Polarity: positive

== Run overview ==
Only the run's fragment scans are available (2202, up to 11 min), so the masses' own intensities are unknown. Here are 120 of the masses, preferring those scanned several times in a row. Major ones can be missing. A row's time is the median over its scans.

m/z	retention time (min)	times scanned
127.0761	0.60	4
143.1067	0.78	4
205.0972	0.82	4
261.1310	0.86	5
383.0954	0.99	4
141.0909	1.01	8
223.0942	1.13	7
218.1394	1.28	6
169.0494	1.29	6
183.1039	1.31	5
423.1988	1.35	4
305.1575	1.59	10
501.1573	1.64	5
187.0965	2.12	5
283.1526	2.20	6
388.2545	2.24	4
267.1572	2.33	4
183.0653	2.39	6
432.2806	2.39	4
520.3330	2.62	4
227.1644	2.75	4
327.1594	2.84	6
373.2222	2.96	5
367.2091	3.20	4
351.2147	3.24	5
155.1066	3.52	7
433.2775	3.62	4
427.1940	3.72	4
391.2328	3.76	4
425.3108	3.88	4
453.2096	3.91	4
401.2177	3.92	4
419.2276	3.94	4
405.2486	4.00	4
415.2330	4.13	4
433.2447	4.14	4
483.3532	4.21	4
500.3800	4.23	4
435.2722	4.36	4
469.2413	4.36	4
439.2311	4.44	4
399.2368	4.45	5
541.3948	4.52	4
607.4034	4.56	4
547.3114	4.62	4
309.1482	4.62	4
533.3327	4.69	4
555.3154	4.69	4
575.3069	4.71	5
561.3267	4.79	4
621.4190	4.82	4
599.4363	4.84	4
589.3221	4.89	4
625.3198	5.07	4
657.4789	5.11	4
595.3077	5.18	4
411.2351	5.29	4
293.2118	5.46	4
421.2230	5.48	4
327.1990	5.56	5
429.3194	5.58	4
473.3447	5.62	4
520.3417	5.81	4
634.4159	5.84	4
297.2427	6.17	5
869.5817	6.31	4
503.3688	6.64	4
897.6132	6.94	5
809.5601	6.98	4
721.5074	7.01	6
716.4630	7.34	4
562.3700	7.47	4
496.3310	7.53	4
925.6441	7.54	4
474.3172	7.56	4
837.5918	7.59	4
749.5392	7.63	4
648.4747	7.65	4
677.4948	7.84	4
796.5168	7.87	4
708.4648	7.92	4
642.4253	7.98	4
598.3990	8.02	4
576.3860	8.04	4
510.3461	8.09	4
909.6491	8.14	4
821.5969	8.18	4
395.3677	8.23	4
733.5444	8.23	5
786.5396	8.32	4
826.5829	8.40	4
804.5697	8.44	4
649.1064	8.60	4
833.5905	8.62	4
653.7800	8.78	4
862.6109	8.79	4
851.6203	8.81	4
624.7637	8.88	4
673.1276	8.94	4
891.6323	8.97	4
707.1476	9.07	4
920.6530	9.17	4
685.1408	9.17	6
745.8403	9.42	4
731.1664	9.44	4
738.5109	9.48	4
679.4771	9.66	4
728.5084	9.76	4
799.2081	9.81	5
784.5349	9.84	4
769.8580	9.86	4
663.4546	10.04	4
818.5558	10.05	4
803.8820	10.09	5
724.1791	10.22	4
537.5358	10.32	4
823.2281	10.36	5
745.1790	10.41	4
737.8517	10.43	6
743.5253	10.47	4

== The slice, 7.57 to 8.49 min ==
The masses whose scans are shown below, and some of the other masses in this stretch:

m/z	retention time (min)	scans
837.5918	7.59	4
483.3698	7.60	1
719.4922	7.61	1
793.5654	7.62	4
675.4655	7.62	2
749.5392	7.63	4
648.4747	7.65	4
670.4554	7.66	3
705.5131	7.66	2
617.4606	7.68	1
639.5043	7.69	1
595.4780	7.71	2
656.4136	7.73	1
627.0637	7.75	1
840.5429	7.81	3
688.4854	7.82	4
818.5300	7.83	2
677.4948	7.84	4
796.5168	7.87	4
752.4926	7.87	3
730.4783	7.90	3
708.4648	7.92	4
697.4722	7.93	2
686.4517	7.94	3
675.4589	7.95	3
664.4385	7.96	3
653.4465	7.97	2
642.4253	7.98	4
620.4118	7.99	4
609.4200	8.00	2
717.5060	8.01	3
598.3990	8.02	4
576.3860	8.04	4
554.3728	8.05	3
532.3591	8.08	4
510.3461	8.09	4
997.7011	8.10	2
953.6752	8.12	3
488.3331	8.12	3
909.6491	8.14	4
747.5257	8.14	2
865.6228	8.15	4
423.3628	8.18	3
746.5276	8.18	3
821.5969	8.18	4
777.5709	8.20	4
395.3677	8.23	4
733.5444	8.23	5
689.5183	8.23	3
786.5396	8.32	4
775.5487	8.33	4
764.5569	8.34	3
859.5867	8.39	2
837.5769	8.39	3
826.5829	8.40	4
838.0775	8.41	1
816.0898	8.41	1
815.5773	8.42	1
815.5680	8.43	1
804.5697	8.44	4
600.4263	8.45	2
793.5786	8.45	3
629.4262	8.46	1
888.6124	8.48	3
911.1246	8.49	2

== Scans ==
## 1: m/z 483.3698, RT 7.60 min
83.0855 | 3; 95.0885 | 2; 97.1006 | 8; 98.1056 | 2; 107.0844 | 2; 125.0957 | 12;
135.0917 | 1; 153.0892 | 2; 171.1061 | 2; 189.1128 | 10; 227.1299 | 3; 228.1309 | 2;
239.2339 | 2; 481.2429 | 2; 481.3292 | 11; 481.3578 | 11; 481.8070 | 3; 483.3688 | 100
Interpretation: Tentative composition C28H51O6+. This scan alone may not settle the call.

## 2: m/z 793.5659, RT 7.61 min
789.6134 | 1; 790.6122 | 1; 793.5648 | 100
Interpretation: Tentative composition C40H82NaO13+. This ion alone may not settle the call.

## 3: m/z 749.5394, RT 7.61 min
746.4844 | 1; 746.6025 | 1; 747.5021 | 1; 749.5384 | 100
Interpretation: Tentative composition C38H78NaO12+. This ion alone may not settle the call.

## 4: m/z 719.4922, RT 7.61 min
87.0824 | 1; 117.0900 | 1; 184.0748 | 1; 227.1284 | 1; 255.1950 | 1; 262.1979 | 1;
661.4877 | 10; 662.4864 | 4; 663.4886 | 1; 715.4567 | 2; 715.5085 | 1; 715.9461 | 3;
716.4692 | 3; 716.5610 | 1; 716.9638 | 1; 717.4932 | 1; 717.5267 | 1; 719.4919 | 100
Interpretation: Tentative composition C36H72NaO12+.

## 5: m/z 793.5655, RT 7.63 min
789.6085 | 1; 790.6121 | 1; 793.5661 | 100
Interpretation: Tentative composition C40H82NaO13+. This ion alone may not settle the call.

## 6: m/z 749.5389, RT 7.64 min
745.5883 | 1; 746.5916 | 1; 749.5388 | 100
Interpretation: Tentative composition C38H78NaO12+. This ion alone may not settle the call.

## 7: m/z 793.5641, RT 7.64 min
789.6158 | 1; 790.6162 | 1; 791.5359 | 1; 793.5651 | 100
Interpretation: Tentative composition C40H82NaO13+. This ion alone may not settle the call.

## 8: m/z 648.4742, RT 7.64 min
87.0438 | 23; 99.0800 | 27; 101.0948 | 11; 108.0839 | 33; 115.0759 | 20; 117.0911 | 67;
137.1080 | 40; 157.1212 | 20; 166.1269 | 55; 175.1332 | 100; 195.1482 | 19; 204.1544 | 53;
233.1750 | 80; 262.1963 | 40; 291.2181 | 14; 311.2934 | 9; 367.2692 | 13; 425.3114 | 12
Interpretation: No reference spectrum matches. Formula: undetermined. Low-mass fragments fit 117.0911 C6H13O2+, 115.0759 C6H11O2+, 87.0438 C4H7O2+.

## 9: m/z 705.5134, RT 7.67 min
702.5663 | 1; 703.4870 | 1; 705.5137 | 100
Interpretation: Tentative composition C36H74NaO11+. This ion alone may not settle the call.

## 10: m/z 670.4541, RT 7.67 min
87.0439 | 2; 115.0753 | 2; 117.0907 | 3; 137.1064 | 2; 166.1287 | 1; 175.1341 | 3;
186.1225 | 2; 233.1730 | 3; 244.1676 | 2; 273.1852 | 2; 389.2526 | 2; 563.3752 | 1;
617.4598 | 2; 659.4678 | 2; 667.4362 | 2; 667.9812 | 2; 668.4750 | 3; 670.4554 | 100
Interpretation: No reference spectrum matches. Formula: undetermined. Low-mass fragments fit 137.1064 C8H13N2+, 117.0907 C6H13O2+, 115.0753 C6H11O2+, 87.0439 C4H7O2+.

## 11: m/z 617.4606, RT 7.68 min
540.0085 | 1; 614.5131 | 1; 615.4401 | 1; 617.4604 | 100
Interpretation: Tentative composition C32H66NaO9+. This ion alone may not settle the call.

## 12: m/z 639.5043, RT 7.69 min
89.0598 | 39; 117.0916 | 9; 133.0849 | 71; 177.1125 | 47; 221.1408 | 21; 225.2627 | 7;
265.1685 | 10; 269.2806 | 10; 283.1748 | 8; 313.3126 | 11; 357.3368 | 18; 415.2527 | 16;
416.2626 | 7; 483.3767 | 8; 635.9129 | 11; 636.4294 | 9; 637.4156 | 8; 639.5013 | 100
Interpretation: Tentative composition C34H71O10+. This scan alone may not settle the call.
Annotated peaks:
  m/z 639.5013 precursor
  m/z 415.2527 C18H39O10+
  m/z 357.3368 C22H45O3+
  m/z 283.1748 C12H27O7+
  m/z 117.0916 C6H13O2+
Candidates for C34H70O10 [M+H]+, with the chance of each:
  CCCCCCCCCCCCCCCCOCCOCCOCCOCCOCCOCCOCCOCCOCCO (0.15)
  CC(C)(C)OCCCCCCCCCCCCCCOCCOCCOCCOCCOCCOCCOCCOCCO (0.04)
  not listed (0.81)

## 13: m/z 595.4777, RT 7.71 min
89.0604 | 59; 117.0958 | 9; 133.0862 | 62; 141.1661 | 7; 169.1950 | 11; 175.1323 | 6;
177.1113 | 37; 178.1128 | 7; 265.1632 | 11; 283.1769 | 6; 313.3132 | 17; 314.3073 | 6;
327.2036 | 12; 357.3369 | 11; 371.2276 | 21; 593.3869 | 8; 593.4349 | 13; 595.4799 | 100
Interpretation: C32H67O9+; most likely C32H66O9 as [M+H]+. No structure assigned. This scan alone may not settle the call.
Annotated peaks:
  m/z 595.4799 precursor
  m/z 371.2276 C16H35O9+
  m/z 357.3369 C22H45O3+
  m/z 265.1632 C12H25O6+
  m/z 175.1323 C9H19O3+
  m/z 169.1950 C12H25+
Candidates for C32H66O9 [M+H]+, with the chance of each:
  CCCCCCCCCCCCCCCCOCCOCCOCCOCCOCCOCCOCCOCCO (0.34)
  CC(C)(C)OCCCCCCCCCCCCCCOCCOCCOCCOCCOCCOCCOCCO (0.04)
  CCCCCCCCCCCCCCCCC(O)COCCOCCOCCOCCOCCOCCOCCO (0.03)
  not listed (0.59)

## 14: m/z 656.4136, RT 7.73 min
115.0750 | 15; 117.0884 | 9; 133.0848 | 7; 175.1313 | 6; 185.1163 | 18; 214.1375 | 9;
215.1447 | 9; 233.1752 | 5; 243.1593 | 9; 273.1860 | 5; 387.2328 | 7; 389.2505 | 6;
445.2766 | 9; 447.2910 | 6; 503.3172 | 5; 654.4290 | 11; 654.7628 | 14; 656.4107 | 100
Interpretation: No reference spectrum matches. Formula: undetermined. Low-mass fragments fit 115.0750 C6H11O2+.

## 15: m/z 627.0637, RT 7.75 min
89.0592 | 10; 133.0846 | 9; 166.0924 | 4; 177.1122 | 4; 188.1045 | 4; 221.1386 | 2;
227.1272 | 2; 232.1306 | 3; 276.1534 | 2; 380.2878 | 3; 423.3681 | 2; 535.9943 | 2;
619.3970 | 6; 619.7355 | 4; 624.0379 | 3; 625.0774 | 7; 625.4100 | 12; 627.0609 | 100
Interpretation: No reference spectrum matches. Formula: undetermined. Low-mass fragments fit 89.0592 C4H9O2+.

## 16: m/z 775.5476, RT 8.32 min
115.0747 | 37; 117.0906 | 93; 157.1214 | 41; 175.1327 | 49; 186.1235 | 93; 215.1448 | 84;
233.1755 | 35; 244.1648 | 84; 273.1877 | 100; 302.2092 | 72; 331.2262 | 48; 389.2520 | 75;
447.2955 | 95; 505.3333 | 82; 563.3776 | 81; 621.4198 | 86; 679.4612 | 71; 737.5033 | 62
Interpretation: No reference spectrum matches. Formula: undetermined. Low-mass fragments fit 117.0906 C6H13O2+.

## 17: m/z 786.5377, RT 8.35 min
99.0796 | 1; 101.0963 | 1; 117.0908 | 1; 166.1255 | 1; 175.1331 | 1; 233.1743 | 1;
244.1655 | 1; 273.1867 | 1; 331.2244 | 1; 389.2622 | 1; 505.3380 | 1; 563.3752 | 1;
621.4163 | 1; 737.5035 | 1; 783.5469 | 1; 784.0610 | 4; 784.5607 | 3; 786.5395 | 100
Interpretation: Tentative composition C44H78NNaO7P+. This ion alone may not settle the call.

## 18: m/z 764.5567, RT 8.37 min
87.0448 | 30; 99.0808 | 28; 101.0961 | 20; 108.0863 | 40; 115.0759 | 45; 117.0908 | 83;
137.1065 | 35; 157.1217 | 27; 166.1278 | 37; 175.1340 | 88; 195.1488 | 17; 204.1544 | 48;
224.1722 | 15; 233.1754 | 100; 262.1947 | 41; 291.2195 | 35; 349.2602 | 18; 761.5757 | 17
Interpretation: Tentative composition C44H79NO7P+. This scan alone may not settle the call.

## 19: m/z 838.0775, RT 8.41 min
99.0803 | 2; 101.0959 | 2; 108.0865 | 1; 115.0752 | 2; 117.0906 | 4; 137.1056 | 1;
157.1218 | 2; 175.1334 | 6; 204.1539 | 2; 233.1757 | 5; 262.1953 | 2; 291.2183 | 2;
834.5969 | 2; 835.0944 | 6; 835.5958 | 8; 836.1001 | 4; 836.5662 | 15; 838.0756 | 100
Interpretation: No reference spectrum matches. Formula: undetermined. Low-mass fragments fit 157.1218 C9H17O2+, 117.0906 C6H13O2+, 115.0752 C6H11O2+, 101.0959 C6H13O+, 99.0803 C6H11O+.

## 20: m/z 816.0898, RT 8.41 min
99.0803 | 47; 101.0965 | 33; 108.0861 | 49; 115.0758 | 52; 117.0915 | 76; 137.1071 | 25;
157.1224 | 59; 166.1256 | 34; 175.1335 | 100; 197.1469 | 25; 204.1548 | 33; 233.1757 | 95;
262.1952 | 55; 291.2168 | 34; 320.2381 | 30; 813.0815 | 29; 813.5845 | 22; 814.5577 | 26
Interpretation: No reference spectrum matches. Formula: undetermined. Low-mass fragments fit 157.1224 C9H17O2+, 137.1071 C8H13N2+, 117.0915 C6H13O2+, 115.0758 C6H11O2+, 101.0965 C6H13O+, 99.0803 C6H11O+.

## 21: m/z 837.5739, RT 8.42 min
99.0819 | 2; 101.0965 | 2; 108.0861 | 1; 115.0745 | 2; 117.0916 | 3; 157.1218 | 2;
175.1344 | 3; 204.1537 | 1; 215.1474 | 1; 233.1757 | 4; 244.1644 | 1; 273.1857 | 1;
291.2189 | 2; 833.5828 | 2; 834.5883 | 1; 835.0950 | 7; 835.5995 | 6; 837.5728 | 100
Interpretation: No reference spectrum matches. Formula: undetermined. Low-mass fragments fit 101.0965 C6H13O+.

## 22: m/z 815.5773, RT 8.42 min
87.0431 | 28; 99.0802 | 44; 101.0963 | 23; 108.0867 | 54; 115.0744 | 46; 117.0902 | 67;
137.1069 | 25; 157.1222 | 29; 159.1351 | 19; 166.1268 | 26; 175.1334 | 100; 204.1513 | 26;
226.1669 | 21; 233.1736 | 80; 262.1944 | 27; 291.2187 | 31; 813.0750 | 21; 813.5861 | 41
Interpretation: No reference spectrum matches. Formula: undetermined. Low-mass fragments fit 157.1222 C9H17O2+, 137.1069 C8H13N2+, 101.0963 C6H13O+, 99.0802 C6H11O+.

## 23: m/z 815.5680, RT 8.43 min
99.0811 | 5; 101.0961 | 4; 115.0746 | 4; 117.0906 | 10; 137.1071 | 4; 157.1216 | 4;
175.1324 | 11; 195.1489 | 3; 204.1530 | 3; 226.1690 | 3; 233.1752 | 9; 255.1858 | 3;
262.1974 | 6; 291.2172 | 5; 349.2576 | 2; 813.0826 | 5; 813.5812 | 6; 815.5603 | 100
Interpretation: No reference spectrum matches. Formula: undetermined. Low-mass fragments fit 137.1071 C8H13N2+, 117.0906 C6H13O2+, 101.0961 C6H13O+.

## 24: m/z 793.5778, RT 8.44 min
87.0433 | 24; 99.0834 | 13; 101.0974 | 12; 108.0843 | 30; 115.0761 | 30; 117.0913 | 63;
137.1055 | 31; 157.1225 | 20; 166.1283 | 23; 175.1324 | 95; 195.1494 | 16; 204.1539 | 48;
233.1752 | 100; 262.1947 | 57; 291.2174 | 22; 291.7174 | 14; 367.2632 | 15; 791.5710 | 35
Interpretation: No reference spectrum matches. Formula: undetermined. Low-mass fragments fit 157.1225 C9H17O2+, 117.0913 C6H13O2+, 87.0433 C4H7O2+.

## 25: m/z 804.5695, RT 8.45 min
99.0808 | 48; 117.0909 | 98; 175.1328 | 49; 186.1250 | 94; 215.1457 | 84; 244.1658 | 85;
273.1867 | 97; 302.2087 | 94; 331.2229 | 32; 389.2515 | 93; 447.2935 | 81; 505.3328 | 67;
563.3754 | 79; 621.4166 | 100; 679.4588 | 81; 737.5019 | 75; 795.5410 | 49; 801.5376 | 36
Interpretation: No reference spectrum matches. Formula: undetermined. Low-mass fragments fit 117.0909 C6H13O2+, 99.0808 C6H11O+.

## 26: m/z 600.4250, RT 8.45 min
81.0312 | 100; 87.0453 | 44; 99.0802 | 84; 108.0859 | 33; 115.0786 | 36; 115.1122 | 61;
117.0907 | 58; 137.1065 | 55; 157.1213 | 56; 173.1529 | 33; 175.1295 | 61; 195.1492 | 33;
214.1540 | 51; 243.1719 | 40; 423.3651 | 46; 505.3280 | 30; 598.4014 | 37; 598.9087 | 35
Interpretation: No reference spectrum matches. Formula: undetermined. Low-mass fragments fit 137.1065 C8H13N2+, 117.0907 C6H13O2+, 115.1122 C7H15O+, 99.0802 C6H11O+.

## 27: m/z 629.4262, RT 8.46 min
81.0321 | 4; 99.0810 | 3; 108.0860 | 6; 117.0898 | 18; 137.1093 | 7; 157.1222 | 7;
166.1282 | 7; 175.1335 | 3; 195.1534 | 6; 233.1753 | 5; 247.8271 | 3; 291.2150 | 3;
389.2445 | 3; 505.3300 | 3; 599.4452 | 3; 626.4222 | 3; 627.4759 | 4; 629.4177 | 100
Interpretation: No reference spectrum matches. Formula: undetermined. Low-mass fragments fit 157.1222 C9H17O2+.

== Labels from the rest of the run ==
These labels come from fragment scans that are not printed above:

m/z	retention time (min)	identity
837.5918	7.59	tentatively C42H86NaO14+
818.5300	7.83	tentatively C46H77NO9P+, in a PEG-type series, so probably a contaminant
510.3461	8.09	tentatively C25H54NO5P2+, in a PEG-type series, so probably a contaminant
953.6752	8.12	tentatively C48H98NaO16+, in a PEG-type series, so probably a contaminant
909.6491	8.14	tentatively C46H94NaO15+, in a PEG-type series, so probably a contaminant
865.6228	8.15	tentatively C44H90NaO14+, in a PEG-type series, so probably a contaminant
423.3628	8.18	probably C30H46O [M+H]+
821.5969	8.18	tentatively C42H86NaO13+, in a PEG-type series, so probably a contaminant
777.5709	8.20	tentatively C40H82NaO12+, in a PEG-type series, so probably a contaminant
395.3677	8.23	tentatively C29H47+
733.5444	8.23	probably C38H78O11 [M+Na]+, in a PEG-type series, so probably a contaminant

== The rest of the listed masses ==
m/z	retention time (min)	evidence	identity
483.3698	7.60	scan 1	tentatively C28H51O6+
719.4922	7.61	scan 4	tentatively C36H72NaO12+
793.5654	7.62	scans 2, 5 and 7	tentatively C40H82NaO13+
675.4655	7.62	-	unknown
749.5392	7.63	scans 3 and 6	tentatively C38H78NaO12+
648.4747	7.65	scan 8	unknown
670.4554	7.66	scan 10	unknown
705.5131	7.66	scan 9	tentatively C36H74NaO11+
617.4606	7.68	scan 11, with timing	probably [M+Na]+ of the molecule that gives 595.4780 (C32H66O9)
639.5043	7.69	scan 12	tentatively C34H71O10+
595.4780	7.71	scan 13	probably C32H66O9 [M+H]+
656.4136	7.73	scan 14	unknown
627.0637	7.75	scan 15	unknown
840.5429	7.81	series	probably an ethoxylated polymer, in a series with steps of C2H4O
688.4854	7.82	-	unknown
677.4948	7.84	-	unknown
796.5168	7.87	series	probably an ethoxylated polymer, in a series with steps of C2H4O
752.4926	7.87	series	probably an ethoxylated polymer, in a series with steps of C2H4O
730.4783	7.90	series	probably an ethoxylated polymer, in a series with steps of C2H4O
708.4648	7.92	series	probably an ethoxylated polymer, in a series with steps of C2H4O
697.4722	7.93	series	probably an ethoxylated polymer, in a series with steps of C2H4O
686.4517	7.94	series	probably an ethoxylated polymer, in a series with steps of C2H4O
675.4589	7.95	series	probably an ethoxylated polymer, in a series with steps of C2H4O
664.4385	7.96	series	probably an ethoxylated polymer, in a series with steps of C2H4O
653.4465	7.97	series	probably an ethoxylated polymer, in a series with steps of C2H4O
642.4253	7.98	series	probably an ethoxylated polymer, in a series with steps of C2H4O
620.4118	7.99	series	probably an ethoxylated polymer, in a series with steps of C2H4O
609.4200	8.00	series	probably an ethoxylated polymer, in a series with steps of C2H4O
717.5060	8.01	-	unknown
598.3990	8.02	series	probably an ethoxylated polymer, in a series with steps of C2H4O
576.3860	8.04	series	probably an ethoxylated polymer, in a series with steps of C2H4O
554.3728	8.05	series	probably an ethoxylated polymer, in a series with steps of C2H4O
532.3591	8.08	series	probably an ethoxylated polymer, in a series with steps of C2H4O
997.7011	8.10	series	probably an ethoxylated polymer, in a series with steps of C2H4O
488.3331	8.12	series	probably an ethoxylated polymer, in a series with steps of C2H4O
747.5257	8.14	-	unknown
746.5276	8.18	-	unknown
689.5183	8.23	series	probably an ethoxylated polymer, in a series with steps of C2H4O
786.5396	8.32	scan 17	tentatively C44H78NNaO7P+
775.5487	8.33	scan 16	unknown
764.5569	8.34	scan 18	tentatively C44H79NO7P+
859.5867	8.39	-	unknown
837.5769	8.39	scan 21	unknown
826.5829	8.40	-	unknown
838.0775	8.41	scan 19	unknown
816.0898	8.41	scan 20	unknown
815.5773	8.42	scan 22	unknown
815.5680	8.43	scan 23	unknown
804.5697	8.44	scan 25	unknown
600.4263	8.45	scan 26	unknown
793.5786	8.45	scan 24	unknown
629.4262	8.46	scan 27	unknown
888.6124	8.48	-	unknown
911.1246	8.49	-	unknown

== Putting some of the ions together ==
- At 7.71 min, 2 masses probably come from one molecule, C32H66O9: 595.4780 [M+H]+ and 617.4606 [M+Na]+.